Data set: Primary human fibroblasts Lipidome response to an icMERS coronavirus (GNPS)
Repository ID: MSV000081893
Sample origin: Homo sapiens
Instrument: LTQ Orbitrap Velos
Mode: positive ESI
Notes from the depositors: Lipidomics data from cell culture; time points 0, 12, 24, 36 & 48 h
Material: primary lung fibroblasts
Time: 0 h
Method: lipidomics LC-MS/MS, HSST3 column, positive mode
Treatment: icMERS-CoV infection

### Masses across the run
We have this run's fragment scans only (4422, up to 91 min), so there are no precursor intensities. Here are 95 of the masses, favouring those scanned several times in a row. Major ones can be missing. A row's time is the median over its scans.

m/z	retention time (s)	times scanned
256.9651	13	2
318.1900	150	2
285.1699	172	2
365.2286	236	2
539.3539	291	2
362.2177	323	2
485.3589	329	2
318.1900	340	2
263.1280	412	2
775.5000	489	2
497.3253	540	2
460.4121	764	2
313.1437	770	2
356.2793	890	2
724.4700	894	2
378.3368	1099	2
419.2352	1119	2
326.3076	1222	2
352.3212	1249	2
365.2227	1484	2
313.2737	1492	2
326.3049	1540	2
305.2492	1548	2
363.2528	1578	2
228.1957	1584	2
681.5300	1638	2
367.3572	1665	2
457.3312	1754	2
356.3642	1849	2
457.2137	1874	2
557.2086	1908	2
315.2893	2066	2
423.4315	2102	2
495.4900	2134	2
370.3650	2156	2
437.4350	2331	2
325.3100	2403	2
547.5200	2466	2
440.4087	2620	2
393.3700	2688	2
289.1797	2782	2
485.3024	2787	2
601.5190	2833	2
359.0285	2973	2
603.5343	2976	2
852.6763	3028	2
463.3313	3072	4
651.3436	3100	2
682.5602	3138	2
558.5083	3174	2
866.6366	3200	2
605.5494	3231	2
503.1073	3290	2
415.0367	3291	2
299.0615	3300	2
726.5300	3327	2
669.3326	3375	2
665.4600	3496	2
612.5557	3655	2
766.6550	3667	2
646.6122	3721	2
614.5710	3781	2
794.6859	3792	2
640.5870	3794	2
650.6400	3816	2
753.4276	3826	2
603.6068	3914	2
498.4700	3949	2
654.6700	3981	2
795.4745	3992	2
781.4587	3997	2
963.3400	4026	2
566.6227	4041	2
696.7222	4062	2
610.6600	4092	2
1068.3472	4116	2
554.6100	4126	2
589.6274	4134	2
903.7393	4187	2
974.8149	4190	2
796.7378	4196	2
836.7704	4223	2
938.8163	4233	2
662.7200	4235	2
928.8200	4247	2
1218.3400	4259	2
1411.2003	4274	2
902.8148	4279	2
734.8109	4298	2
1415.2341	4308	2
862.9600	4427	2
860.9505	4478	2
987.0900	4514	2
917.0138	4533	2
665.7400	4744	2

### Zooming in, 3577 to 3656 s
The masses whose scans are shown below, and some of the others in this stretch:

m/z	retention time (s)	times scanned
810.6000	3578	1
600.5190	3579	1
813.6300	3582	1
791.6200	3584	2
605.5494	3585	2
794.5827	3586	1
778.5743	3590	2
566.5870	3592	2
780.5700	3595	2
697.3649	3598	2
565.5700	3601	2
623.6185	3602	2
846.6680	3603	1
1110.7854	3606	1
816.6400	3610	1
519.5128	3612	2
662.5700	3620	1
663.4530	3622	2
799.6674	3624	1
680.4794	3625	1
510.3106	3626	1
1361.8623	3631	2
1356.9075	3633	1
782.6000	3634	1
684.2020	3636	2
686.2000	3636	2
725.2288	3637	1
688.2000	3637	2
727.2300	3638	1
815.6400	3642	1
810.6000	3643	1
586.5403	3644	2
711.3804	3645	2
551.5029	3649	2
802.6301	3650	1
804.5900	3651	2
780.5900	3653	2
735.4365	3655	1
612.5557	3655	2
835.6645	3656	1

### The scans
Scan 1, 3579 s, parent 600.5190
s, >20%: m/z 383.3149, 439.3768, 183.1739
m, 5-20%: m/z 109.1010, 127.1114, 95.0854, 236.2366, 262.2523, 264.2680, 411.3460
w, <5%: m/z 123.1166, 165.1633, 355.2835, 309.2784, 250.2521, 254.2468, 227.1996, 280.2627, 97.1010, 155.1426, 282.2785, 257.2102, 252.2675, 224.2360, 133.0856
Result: [M+NH4]+ of TG 32:0, C35H66O6 (rule-based lipid annotation).
Annotated peaks:
  95.0854: C7H11+
  109.1010: C8H13+
  123.1166: C9H15+
  127.1114: C8H15O+
  183.1739: C12H23O+
  236.2366: C16H30N+
  262.2523: C18H32N+
  264.2680: C18H34N+
  383.3149: C23H43O4+
  411.3460: C25H47O4+
  439.3768: C27H51O4+

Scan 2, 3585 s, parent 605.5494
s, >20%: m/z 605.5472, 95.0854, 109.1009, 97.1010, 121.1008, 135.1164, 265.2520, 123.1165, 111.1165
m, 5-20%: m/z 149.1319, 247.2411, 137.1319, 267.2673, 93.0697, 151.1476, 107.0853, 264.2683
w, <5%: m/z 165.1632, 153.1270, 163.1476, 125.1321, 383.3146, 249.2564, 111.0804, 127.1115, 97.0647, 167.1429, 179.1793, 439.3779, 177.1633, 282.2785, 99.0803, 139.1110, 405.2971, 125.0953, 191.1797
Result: C39H73O4+; most likely C39H74O5 as [M+H-H2O]+. No structure assigned. Confidence 0.95. Likely class: Glycerolipids.
Annotated peaks:
  93.0697: C7H9+
  95.0854: C7H11+
  97.1010: C7H13+
  107.0853: C8H11+
  109.1009: C8H13+
  111.1165: C8H15+
  121.1008: C9H13+
  123.1165: C9H15+
  125.1321: C9H17+
  135.1164: C10H15+
  137.1319: C10H17+
  149.1319: C11H17+
  151.1476: C11H19+
  153.1270: C10H17O+
  163.1476: C12H19+
  165.1632: C12H21+
  247.2411: C18H31+
  249.2564: C18H33+
  265.2520: C18H33O+
  267.2673: C18H35O+
  383.3146: C23H43O4+
  605.5472: C39H73O4+ precursor

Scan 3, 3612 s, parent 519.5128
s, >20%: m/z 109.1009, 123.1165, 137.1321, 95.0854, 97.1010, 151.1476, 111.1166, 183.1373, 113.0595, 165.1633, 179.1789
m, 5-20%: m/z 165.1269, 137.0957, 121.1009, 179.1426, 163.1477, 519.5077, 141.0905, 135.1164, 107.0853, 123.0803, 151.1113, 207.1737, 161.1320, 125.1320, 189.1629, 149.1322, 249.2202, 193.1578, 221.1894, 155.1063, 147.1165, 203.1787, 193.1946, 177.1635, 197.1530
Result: Ion formula probably C35H67O2+. Confidence 0.81.
Annotated peaks:
  95.0854: C7H11+
  97.1010: C7H13+
  107.0853: C8H11+
  109.1009: C8H13+
  111.1166: C8H15+
  113.0595: C6H9O2+
  121.1009: C9H13+
  123.0803: C8H11O+
  123.1165: C9H15+
  125.1320: C9H17+
  135.1164: C10H15+
  137.0957: C9H13O+
  137.1321: C10H17+
  141.0905: C8H13O2+
  147.1165: C11H15+
  149.1322: C11H17+
  151.1113: C10H15O+
  151.1476: C11H19+
  155.1063: C9H15O2+
  161.1320: C12H17+
  163.1477: C12H19+
  165.1269: C11H17O+
  165.1633: C12H21+
  177.1635: C13H21+
  179.1426: C12H19O+
  179.1789: C13H23+
  183.1373: C11H19O2+
  189.1629: C14H21+
  193.1578: C13H21O+
  193.1946: C14H25+
  197.1530: C12H21O2+
  203.1787: C15H23+
  207.1737: C14H23O+
  221.1894: C15H25O+
  249.2202: C17H29O+
  519.5077: C35H67O2+ precursor

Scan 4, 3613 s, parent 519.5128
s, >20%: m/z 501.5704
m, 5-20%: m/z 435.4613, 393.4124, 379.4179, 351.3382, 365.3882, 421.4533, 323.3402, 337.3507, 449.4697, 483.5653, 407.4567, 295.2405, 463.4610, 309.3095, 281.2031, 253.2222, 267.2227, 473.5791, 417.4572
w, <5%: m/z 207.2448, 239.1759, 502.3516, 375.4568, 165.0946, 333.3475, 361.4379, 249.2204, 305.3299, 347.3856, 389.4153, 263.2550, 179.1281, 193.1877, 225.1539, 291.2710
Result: Ion formula probably C35H67O2+. This scan alone may not settle the call. Much of the strong signal is not assigned to this ion.

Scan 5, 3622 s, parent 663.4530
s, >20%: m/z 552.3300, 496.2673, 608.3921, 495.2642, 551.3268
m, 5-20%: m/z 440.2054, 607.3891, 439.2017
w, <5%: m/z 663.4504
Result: Ion formula C42H64O4P+; adduct and structure open. Much of the strong signal is not assigned to this ion.

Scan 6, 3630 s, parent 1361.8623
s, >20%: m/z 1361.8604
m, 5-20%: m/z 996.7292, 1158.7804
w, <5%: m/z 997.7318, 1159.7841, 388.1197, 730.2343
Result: C68H126N2NaO23+; most likely C68H126N2O23 as [M+Na]+. No structure assigned. Confidence 0.85.
Annotated peaks:
  1158.7804: C60H113NNaO18+
  1361.8604: C68H126N2NaO23+ precursor
Chance of each structure for C68H126N2O23 [M+Na]+:
  Gb4Cer d18:1/24:0, CCCCCCCCCCCCCC=CC(O)C(COC1OC(CO)C(OC2OC(CO)C(OC3OC(CO)C(O)C(OC4OC(CO)C(O)C(O)C4NC(C)=O)C3O)C(O)C2O)C(O)C1O)NC(=O)CCCCCCCCCCCCCCCCCCCCCCC, p=12%
  other, p=88%

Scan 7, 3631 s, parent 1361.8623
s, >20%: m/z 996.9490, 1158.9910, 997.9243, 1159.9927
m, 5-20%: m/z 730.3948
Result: Ion formula probably C68H126N2NaO23+. This scan alone may not settle the call.

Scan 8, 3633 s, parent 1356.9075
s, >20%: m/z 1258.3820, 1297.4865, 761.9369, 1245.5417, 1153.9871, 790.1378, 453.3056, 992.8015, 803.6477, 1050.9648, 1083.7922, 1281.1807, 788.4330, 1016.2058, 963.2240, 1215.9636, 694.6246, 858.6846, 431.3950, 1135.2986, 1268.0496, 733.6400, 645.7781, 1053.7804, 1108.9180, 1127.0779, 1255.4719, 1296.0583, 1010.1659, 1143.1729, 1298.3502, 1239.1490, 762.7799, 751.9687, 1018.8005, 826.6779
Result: Comes out with scan 6, and the two masses fit one molecule, C68H126N2O23, as [M+Na]+ there and [M+NH4]+ here. The ion is then C68H130N3O23+.

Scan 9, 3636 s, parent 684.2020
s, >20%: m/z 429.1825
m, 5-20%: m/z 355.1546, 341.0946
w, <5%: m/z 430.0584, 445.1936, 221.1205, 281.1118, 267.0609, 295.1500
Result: Likely siloxane background ion. This scan alone may not settle the call. Confidence 0.93.

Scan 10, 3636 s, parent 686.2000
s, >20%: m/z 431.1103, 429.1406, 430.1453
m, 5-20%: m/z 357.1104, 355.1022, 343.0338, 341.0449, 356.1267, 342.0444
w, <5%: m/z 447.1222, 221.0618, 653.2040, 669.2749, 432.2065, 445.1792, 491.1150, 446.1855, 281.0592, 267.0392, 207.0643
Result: Likely siloxane background ion. This scan alone may not settle the call. Confidence 0.93.

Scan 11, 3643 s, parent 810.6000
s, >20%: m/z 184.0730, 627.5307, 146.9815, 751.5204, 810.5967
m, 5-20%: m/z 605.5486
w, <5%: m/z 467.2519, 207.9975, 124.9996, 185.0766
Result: C46H85NO8P+; most likely C46H84NO8P as [M+H]+. No structure assigned. Confidence 0.91. Likely class: Glycerophospholipids. This scan alone may not settle the call.
Annotated peaks:
  184.0730: C5H15NO4P+
  605.5486: C39H73O4+
  627.5307: C41H71O4+
  810.5967: C46H85NO8P+ precursor

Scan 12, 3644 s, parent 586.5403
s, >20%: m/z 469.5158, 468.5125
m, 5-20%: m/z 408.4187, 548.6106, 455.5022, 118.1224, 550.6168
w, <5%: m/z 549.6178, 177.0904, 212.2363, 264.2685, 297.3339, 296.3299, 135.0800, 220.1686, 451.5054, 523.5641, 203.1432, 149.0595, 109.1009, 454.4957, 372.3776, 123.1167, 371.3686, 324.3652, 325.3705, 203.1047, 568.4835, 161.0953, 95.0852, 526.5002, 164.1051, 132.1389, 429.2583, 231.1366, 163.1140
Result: Ion formula probably C35H72NO5+. This scan alone may not settle the call.

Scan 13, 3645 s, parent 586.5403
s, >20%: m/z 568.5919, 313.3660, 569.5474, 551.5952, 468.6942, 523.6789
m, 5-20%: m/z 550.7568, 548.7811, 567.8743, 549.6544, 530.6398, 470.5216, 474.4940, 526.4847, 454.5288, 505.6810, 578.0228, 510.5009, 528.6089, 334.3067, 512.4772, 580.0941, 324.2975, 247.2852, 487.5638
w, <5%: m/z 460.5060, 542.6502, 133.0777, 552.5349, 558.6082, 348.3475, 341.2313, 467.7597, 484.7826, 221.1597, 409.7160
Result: Ion formula probably C35H72NO5+. This scan alone may not settle the call. Much of the strong signal is not assigned to this ion.

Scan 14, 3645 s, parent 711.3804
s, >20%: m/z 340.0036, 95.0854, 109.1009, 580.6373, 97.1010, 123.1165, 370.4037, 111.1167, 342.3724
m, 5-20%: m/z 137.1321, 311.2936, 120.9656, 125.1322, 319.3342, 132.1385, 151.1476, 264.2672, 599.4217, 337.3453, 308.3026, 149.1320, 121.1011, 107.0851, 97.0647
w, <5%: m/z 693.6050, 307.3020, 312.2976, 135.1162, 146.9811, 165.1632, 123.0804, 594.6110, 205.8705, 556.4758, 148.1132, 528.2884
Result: By mass alone: 151.1476 C11H19+, 149.1320 C11H17+, 137.1321 C10H17+, 132.1385 C7H18NO+, 125.1322 C9H17+, 123.1165 C9H15+, 121.1011 C9H13+, 111.1167 C8H15+, 109.1009 C8H13+, 107.0851 C8H11+, 97.1010 C7H13+, 95.0854 C7H11+.

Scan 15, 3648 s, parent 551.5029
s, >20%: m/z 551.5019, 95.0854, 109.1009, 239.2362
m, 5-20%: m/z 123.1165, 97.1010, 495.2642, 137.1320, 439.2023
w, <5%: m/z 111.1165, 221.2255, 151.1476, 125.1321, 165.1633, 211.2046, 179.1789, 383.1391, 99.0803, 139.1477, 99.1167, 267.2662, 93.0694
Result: Ion formula C35H67O4+; adduct and structure open. Confidence 1.00. Likely class: Glycerolipids.
Annotated peaks:
  95.0854: C7H11+
  97.1010: C7H13+
  109.1009: C8H13+
  111.1165: C8H15+
  123.1165: C9H15+
  125.1321: C9H17+
  137.1320: C10H17+
  151.1476: C11H19+
  165.1633: C12H21+
  221.2255: C16H29+
  239.2362: C16H31O+
  551.5019: C35H67O4+ precursor

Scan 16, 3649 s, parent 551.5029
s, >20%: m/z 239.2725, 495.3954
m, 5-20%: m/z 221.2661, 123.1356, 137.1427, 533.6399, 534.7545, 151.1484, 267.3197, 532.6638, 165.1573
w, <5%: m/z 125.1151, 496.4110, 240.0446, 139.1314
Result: Ion formula probably C35H67O4+.

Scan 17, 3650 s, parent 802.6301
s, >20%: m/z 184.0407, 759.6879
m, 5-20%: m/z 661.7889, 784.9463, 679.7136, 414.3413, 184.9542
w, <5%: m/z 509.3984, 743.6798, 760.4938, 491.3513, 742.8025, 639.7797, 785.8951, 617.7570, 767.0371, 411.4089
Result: Ion formula C45H89NO8P+; adduct and structure open. This scan alone may not settle the call.

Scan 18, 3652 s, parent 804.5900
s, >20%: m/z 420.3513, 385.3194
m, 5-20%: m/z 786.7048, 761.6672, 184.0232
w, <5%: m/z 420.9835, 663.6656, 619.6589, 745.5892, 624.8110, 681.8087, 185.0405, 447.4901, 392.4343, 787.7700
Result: Ion formula C47H83NO7P+; adduct and structure open. Confidence 0.97. Likely class: Glycerophospholipids. This scan alone may not settle the call.

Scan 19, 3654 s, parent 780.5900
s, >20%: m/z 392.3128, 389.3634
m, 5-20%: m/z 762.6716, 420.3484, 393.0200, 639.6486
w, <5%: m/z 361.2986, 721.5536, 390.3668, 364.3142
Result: Ion formula probably C45H83NO7P+.

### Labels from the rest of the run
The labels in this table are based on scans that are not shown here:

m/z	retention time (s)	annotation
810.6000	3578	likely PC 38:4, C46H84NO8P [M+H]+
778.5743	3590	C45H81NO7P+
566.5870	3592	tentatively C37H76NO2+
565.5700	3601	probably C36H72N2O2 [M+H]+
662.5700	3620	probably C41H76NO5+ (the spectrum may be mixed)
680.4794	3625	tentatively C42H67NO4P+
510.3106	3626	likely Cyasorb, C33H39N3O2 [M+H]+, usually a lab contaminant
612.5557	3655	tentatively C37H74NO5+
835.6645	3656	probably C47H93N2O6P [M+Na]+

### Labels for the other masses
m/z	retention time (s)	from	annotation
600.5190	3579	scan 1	TG 32:0, C35H66O6 [M+NH4]+
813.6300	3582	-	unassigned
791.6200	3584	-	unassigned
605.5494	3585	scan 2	probably C39H74O5 [M+H-H2O]+
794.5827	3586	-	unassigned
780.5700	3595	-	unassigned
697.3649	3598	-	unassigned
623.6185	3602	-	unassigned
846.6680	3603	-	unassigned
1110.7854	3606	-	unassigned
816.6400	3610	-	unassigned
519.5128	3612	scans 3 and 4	tentatively C35H67O2+
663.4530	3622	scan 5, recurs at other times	probably C42H64O4P+ (the spectrum may be mixed) (perhaps background, or a peak's tail)
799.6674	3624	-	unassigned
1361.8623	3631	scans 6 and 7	probably C68H126N2O23 [M+Na]+
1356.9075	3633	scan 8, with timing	probably [M+NH4]+ of the molecule that gives 1361.8623 (C68H126N2O23)
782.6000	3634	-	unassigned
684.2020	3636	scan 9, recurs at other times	probably a siloxane background ion (perhaps background, or a peak's tail)
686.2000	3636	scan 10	probably a siloxane background ion
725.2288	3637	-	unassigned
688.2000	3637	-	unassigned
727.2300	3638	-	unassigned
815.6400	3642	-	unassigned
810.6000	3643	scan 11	probably C46H84NO8P [M+H]+
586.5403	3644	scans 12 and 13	tentatively C35H72NO5+
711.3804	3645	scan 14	unassigned
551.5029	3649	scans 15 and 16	C35H67O4+
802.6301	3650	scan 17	probably C45H89NO8P+
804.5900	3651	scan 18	probably C47H83NO7P+
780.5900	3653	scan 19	tentatively C45H83NO7P+
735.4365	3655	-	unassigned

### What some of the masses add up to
- At 3631 s, 2 masses probably come from one molecule, C68H126N2O23: 1361.8623 [M+Na]+ and 1356.9075 [M+NH4]+.